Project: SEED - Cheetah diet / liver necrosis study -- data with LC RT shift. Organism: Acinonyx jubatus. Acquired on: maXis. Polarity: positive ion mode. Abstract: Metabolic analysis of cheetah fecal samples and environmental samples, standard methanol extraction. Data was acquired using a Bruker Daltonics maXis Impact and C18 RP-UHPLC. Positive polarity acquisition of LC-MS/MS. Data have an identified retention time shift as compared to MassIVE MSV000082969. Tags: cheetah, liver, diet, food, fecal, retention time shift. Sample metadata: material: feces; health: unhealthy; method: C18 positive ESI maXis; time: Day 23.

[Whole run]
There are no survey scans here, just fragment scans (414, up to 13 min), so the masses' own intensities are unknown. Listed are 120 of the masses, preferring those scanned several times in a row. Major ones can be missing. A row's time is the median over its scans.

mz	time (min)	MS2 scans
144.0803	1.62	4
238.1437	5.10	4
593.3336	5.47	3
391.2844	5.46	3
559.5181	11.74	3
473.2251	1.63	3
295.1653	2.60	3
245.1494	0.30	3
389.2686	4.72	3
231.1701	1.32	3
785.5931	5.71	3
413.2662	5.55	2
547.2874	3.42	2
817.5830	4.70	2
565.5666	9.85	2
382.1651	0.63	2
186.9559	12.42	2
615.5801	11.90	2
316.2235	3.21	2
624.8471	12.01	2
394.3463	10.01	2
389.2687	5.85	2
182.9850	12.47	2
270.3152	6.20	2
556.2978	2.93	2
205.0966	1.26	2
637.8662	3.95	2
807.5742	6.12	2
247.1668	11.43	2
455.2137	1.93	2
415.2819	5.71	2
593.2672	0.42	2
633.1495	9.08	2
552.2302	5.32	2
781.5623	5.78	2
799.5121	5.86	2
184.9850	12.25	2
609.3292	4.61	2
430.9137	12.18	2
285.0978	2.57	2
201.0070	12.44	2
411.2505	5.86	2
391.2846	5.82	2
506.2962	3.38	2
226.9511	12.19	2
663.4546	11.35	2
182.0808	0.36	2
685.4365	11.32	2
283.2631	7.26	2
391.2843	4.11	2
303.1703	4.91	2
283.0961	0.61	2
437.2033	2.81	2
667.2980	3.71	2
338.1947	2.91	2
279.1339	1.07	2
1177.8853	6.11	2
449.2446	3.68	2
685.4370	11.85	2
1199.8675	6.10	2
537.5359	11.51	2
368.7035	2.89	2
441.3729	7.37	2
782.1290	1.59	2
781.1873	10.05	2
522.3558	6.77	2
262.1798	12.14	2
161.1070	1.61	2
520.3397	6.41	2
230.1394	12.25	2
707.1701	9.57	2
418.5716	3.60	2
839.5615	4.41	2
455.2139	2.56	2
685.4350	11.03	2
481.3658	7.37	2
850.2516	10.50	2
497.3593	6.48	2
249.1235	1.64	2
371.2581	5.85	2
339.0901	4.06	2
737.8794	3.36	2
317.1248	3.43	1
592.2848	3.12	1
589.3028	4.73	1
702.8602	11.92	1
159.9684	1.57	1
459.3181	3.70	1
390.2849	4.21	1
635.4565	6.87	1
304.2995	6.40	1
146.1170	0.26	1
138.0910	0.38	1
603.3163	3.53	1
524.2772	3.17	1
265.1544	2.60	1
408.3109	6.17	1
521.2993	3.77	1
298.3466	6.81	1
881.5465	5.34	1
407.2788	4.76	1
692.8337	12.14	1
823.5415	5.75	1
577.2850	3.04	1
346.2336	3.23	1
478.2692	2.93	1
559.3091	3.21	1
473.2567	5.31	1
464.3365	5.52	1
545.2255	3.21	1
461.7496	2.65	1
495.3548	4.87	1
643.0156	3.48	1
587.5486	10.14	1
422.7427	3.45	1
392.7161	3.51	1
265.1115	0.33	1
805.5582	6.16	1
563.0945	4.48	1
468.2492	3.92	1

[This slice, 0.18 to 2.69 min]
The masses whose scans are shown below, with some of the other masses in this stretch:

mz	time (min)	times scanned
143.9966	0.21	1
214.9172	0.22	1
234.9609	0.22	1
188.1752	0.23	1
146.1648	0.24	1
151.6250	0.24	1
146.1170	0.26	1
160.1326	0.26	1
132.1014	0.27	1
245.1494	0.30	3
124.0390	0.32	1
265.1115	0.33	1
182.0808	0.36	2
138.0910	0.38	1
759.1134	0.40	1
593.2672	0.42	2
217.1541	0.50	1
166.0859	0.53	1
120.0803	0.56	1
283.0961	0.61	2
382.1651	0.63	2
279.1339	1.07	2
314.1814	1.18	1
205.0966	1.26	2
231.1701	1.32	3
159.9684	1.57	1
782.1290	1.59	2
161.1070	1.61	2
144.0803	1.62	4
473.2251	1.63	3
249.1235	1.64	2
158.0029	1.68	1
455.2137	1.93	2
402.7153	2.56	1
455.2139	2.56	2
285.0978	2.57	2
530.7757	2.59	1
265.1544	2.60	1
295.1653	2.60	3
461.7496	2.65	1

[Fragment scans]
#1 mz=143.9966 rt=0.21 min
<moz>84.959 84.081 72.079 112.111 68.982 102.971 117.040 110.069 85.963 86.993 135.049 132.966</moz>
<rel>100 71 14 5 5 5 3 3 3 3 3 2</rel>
Unknown.

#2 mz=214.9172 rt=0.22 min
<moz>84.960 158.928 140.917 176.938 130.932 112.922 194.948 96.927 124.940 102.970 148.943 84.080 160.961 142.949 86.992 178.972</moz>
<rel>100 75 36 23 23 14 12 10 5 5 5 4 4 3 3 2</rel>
Reads as inorganic or metal-containing ion.

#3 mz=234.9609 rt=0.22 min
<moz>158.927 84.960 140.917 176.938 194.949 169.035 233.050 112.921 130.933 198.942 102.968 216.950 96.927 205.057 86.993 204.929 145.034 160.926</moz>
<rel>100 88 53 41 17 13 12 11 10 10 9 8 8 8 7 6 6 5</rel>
Reads as inorganic or metal-containing ion.

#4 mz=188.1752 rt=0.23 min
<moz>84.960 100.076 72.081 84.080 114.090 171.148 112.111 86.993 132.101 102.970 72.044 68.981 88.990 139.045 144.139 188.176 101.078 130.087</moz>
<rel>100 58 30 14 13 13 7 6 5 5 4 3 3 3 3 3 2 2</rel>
The ion is C9H22N3O+.
Annotated peaks:
- 72.081 = C4H10N+
- 84.080 = C5H10N+
- 100.076 = C5H10NO+ (C4H12N2 lost)
- 112.111 = C7H14N+ (C2H8N2O lost)
- 114.090 = C6H12NO+ (C3H10N2 lost)
- 171.148 = C9H19N2O+ (NH3 lost)
- 188.176 = C9H22N3O+ (precursor)

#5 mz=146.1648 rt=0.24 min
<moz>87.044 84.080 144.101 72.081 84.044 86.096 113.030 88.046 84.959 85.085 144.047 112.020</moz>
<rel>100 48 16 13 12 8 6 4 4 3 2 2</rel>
The ion is C7H20N3+. Much of the strong signal is not assigned to this ion.

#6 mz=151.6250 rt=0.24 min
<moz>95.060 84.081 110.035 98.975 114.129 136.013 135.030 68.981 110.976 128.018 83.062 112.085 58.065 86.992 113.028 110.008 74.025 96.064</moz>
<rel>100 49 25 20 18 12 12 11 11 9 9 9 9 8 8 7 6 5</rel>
Unassigned.

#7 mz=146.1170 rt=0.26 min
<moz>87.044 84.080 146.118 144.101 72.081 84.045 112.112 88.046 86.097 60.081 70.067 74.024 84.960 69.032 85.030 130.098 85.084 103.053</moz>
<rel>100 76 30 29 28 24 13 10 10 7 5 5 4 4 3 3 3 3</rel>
Tentatively Acetylcholine, CC(=O)OCC[N+](C)(C)C (C7H16NO2, [M]+).
Candidates for C7H16NO2 [M]+, with the chance of each:
- Acetylcholine, CC(=O)OCC[N+](C)(C)C (0.55)
- Deoxycarnitine, C[N+](C)(C)CCCC(=O)O (0.09)
- none of these (0.36)
Annotated peaks:
- 60.081 = C3H10N+ (C4H6O2 lost)
- 72.081 = C4H10N+ (C3H6O2 lost)
- 74.024 = C2H4NO2+ (C5H12 lost)
- 84.045 = C4H6NO+
- 84.080 = C5H10N+ (C2H6O2 lost)
- 86.097 = C5H12N+ (C2H4O2 lost)
- 87.044 = C4H7O2+ (C3H9N lost)
- 146.118 = C7H16NO2+ (precursor)

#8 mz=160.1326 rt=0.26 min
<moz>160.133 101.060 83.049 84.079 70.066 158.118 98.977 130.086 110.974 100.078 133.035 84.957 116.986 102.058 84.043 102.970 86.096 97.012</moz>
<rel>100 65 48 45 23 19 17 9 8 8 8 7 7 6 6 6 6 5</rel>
The ion is C8H18NO2+. A better scan would help confirm this.
Annotated peaks:
- 70.066 = C4H8N+ (C4H10O2 lost)
- 83.049 = C5H7O+
- 84.043 = C4H6NO+
- 86.096 = C5H12N+ (C3H6O2 lost)
- 101.060 = C5H9O2+ (C3H9N lost)
- 130.086 = C6H12NO2+ (C2H6 lost)
- 160.133 = C8H18NO2+ (precursor)

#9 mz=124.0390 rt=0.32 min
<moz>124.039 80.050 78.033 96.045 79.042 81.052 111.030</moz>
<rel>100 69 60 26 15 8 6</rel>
[M+H]+ of C6H5NO2, probably nicotinic acid, O=C(O)c1cccnc1. Likely class: Pyridines and derivatives.
Candidates for C6H5NO2 [M+H]+, with the chance of each:
- nicotinic acid, O=C(O)c1cccnc1 (0.89)
- none of these (0.11)
Annotated peaks:
- 78.033 = C5H4N+ (CH2O2 lost)
- 79.042 = C5H5N+•
- 80.050 = C5H6N+ (CO2 lost)
- 96.045 = C5H6NO+ (CO lost)
- 124.039 = C6H6NO2+ (precursor)

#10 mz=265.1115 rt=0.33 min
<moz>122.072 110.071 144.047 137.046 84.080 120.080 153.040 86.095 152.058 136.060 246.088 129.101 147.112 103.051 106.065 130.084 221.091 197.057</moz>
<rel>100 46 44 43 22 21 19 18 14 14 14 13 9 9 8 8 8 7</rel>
Best ion formula, uncertain: C12H17N4OS+. Likely class: Diazines.
Annotated peaks:
- 84.080 = C5H10N+
- 86.095 = C5H12N+
- 106.065 = C7H8N+
- 110.071 = C5H8N3+
- 120.080 = C8H10N+
- 122.072 = C8H10O+•
- 137.046 = C5H5N4O+
- 144.047 = C6H10NOS+

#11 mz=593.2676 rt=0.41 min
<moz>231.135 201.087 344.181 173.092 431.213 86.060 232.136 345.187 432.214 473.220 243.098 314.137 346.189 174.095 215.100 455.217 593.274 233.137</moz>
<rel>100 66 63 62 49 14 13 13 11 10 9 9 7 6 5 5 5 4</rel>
Likely formula C24H40N4O13 ([M+H]+, ion C24H41N4O13+).
Candidates for C24H40N4O13 [M+H]+, with the chance of each:
- CC(C)C(NC(=O)C1CC(O)CN1C(=O)C1CC(O)CN1C(=O)C(N)COC1OC(CO)C(O)C(O)C1O)C(=O)O (in silico) (0.14)
- none of these (0.86)
Annotated peaks:
- 86.060 = C4H8NO+
- 173.092 = C7H13N2O3+
- 201.087 = C8H13N2O4+
- 314.137 = C18H20NO4+
- 344.181 = C15H26N3O6+
- 345.187 = C12H29N2O9+
- 431.213 = C18H31N4O8+

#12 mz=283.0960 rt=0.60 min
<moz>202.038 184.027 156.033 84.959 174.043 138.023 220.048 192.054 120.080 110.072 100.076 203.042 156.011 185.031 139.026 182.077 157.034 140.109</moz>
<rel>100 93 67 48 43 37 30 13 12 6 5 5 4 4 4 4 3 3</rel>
Reads as calcium adduct ion (CaC11H19N2O4+).

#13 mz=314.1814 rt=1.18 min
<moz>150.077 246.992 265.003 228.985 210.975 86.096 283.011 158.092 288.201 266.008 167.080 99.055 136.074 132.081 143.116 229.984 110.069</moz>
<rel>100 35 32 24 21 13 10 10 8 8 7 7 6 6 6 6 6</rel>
Small ions: 158.092 C6H12N3O2+, 150.077 C6H8N5+, 99.055 C4H7N2O+, 86.096 C5H12N+.

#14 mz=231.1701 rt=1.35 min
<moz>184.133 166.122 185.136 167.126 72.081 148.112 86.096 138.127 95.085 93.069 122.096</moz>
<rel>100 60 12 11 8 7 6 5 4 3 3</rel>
Likely formula C11H22N2O3 ([M+H]+, ion C11H23N2O3+). Likely class: Carboxylic acids and derivatives. A better scan would help confirm this.
Annotated peaks:
- 72.081 = C4H10N+
- 86.096 = C5H12N+
- 138.127 = C9H16N+ (C2H7NO3 lost)
- 148.112 = C10H14N+
- 166.122 = C10H16NO+
- 184.133 = C10H18NO2+ (CH5NO lost)

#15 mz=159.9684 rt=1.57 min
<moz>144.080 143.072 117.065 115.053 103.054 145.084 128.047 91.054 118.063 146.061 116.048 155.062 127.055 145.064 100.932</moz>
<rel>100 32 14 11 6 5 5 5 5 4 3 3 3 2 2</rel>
Unknown.

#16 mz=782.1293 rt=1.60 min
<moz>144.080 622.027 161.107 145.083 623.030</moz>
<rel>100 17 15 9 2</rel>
Small ions: 161.107 C10H13N2+, 144.080 C10H10N+.

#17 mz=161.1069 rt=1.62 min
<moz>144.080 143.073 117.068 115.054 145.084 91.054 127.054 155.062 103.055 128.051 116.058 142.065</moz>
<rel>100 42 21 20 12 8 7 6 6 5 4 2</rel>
[M+H]+ of C10H12N2, probably Tryptamine, NCCc1c[nH]c2ccccc12. Likely class: Indoles and derivatives.
Candidates for C10H12N2 [M+H]+, with the chance of each:
- Tryptamine, NCCc1c[nH]c2ccccc12 (0.83)
- none of these (0.17)
Annotated peaks:
- 91.054 = C7H7+ (C3H6N2 lost)
- 103.055 = C8H7+ (C2H6N2 lost)
- 115.054 = C9H7+ (CH6N2 lost)
- 143.073 = C10H9N+•
- 144.080 = C10H10N+ (NH3 lost)

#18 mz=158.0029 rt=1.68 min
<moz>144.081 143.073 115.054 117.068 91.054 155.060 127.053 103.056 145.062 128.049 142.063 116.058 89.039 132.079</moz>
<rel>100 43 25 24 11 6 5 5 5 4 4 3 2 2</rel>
Unknown.

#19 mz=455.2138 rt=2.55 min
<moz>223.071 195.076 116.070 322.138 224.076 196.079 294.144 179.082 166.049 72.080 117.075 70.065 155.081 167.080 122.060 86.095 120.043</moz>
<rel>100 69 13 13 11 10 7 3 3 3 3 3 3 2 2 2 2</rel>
Best ion formula, uncertain: C20H31N4O8+. This spectrum alone may not be enough to confirm it.
Annotated peaks:
- 116.070 = C5H10NO2+
- 195.076 = C9H11N2O3+
- 223.071 = C10H11N2O4+
- 294.144 = C14H20N3O4+
- 322.138 = C15H20N3O5+

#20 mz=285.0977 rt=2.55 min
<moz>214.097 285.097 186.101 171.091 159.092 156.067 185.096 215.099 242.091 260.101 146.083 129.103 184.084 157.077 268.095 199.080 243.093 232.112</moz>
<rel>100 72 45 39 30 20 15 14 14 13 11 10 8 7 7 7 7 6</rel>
Best ion formula, uncertain: C14H13N4O3+.
Annotated peaks:
- 146.083 = C9H10N2+•
- 171.091 = C11H11N2+
- 186.101 = C11H12N3+ (C3HNO3 lost)
- 214.097 = C12H12N3O+ (C2HNO2 lost)
- 242.091 = C13H12N3O2+ (HNCO lost)
- 285.097 = C14H13N4O3+ (precursor)

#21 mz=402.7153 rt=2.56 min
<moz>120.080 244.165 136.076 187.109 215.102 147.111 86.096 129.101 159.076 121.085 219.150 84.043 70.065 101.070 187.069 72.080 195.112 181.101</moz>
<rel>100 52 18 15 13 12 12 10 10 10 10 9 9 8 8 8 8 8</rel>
Small ions: 159.076 C6H11N2O3+, 120.080 C8H10N+, 101.070 C4H9N2O+, 86.096 C5H12N+, 84.043 C4H6NO+, 72.080 C4H10N+, 70.065 C4H8N+. Often a marker: 120.080 (phenylalanine immonium); isomers are possible.

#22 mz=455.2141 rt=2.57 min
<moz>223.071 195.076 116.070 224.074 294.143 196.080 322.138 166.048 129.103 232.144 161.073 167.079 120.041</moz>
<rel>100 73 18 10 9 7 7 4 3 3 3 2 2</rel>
Best ion formula, uncertain: C20H31N4O8+. This spectrum alone may not be enough to confirm it.
Annotated peaks:
- 116.070 = C5H10NO2+
- 195.076 = C9H11N2O3+
- 223.071 = C10H11N2O4+
- 294.143 = C14H20N3O4+
- 322.138 = C15H20N3O5+

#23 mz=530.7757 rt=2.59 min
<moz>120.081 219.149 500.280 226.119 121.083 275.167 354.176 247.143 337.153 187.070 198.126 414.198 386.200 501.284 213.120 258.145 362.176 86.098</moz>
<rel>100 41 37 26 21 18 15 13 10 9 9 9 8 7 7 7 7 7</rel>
Small ions: 120.081 C8H10N+. Often a marker: 120.081 (phenylalanine immonium); isomers are possible.

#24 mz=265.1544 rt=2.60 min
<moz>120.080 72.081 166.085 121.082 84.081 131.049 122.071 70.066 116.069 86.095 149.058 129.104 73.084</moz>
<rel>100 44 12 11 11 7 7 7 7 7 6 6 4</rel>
Likely formula C14H20N2O3 ([M+H]+, ion C14H21N2O3+). Likely class: Carboxylic acids and derivatives.
Candidates for C14H20N2O3 [M+H]+, with the chance of each:
- Valylphenylalanine, CC(C)C(N)C(=O)NC(Cc1ccccc1)C(=O)O (0.10)
- none of these (0.90)
Annotated peaks:
- 70.066 = C4H8N+
- 72.081 = C4H10N+
- 84.081 = C5H10N+
- 120.080 = C8H10N+
- 131.049 = C9H7O+
- 166.085 = C9H12NO2+ (C5H9NO lost)

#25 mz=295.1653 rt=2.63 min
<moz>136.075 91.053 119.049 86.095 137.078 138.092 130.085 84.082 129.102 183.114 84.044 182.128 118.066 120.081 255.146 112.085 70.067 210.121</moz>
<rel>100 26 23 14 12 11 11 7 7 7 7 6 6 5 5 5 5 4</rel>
[M+H]+ of C15H22N2O4; probably H-Tyr-Leu-OH, CC(C)CC(NC(=O)C(N)Cc1ccc(O)cc1)C(=O)O or a near isomer. Likely class: Carboxylic acids and derivatives. A better scan would help confirm this.
Annotated peaks:
- 84.044 = C4H6NO+
- 86.095 = C5H12N+
- 118.066 = C8H8N+
- 119.049 = C8H7O+
- 120.081 = C8H10N+
- 129.102 = C6H13N2O+
- 136.075 = C8H10NO+

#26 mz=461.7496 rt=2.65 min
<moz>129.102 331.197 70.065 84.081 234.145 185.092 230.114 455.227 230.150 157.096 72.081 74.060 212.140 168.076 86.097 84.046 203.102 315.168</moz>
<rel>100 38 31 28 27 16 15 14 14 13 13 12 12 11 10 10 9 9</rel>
Small ions: 168.076 C7H10N3O2+, 129.102 C6H13N2O+, 86.097 C5H12N+, 84.081 C5H10N+, 74.060 C3H8NO+, 72.081 C4H10N+, 70.065 C4H8N+. Often a marker: 84.081 (lysine or pipecolate immonium), 70.065 (proline immonium); isomers are possible.

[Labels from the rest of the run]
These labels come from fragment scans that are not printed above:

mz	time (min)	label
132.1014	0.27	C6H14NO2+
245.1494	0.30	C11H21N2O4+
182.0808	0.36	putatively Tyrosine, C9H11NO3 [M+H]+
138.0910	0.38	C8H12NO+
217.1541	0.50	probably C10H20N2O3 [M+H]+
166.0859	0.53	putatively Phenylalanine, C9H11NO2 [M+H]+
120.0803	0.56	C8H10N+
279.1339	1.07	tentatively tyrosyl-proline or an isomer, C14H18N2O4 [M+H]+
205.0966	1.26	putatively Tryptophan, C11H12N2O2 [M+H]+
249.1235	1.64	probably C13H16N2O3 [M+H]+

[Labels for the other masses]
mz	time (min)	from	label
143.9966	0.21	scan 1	unknown
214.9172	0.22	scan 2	probably an inorganic or metal-containing ion
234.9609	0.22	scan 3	probably an inorganic or metal-containing ion
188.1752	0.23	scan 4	C9H22N3O+
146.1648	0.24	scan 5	probably C7H20N3+ (the spectrum may be mixed)
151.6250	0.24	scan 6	unknown
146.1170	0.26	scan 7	tentatively Acetylcholine, C7H16NO2 [M]+
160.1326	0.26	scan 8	probably C8H18NO2+
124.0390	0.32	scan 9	likely nicotinic acid, C6H5NO2 [M+H]+
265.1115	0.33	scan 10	tentatively C12H17N4OS+
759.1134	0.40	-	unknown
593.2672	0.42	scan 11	probably C24H40N4O13 [M+H]+
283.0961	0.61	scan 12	probably a calcium adduct ion
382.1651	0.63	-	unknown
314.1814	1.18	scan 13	unknown
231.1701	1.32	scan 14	probably C11H22N2O3 [M+H]+
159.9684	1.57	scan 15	unknown
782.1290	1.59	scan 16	unknown
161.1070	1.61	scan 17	likely Tryptamine, C10H12N2 [M+H]+
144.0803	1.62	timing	probably [M+H-NH3]+ of the molecule that gives 161.1070 (likely Tryptamine)
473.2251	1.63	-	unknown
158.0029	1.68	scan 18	unknown
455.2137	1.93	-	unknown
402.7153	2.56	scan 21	unknown
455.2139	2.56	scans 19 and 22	tentatively C20H31N4O8+
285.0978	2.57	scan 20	tentatively C14H13N4O3+
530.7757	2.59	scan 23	unknown
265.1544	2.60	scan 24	probably C14H20N2O3 [M+H]+
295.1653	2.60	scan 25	likely H-Tyr-Leu-OH or an isomer, C15H22N2O4 [M+H]+
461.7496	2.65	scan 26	unknown

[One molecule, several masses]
- At 1.61 min, 2 masses probably come from one molecule, likely Tryptamine (C10H12N2): 161.1070 [M+H]+ and 144.0803 [M+H-NH3]+.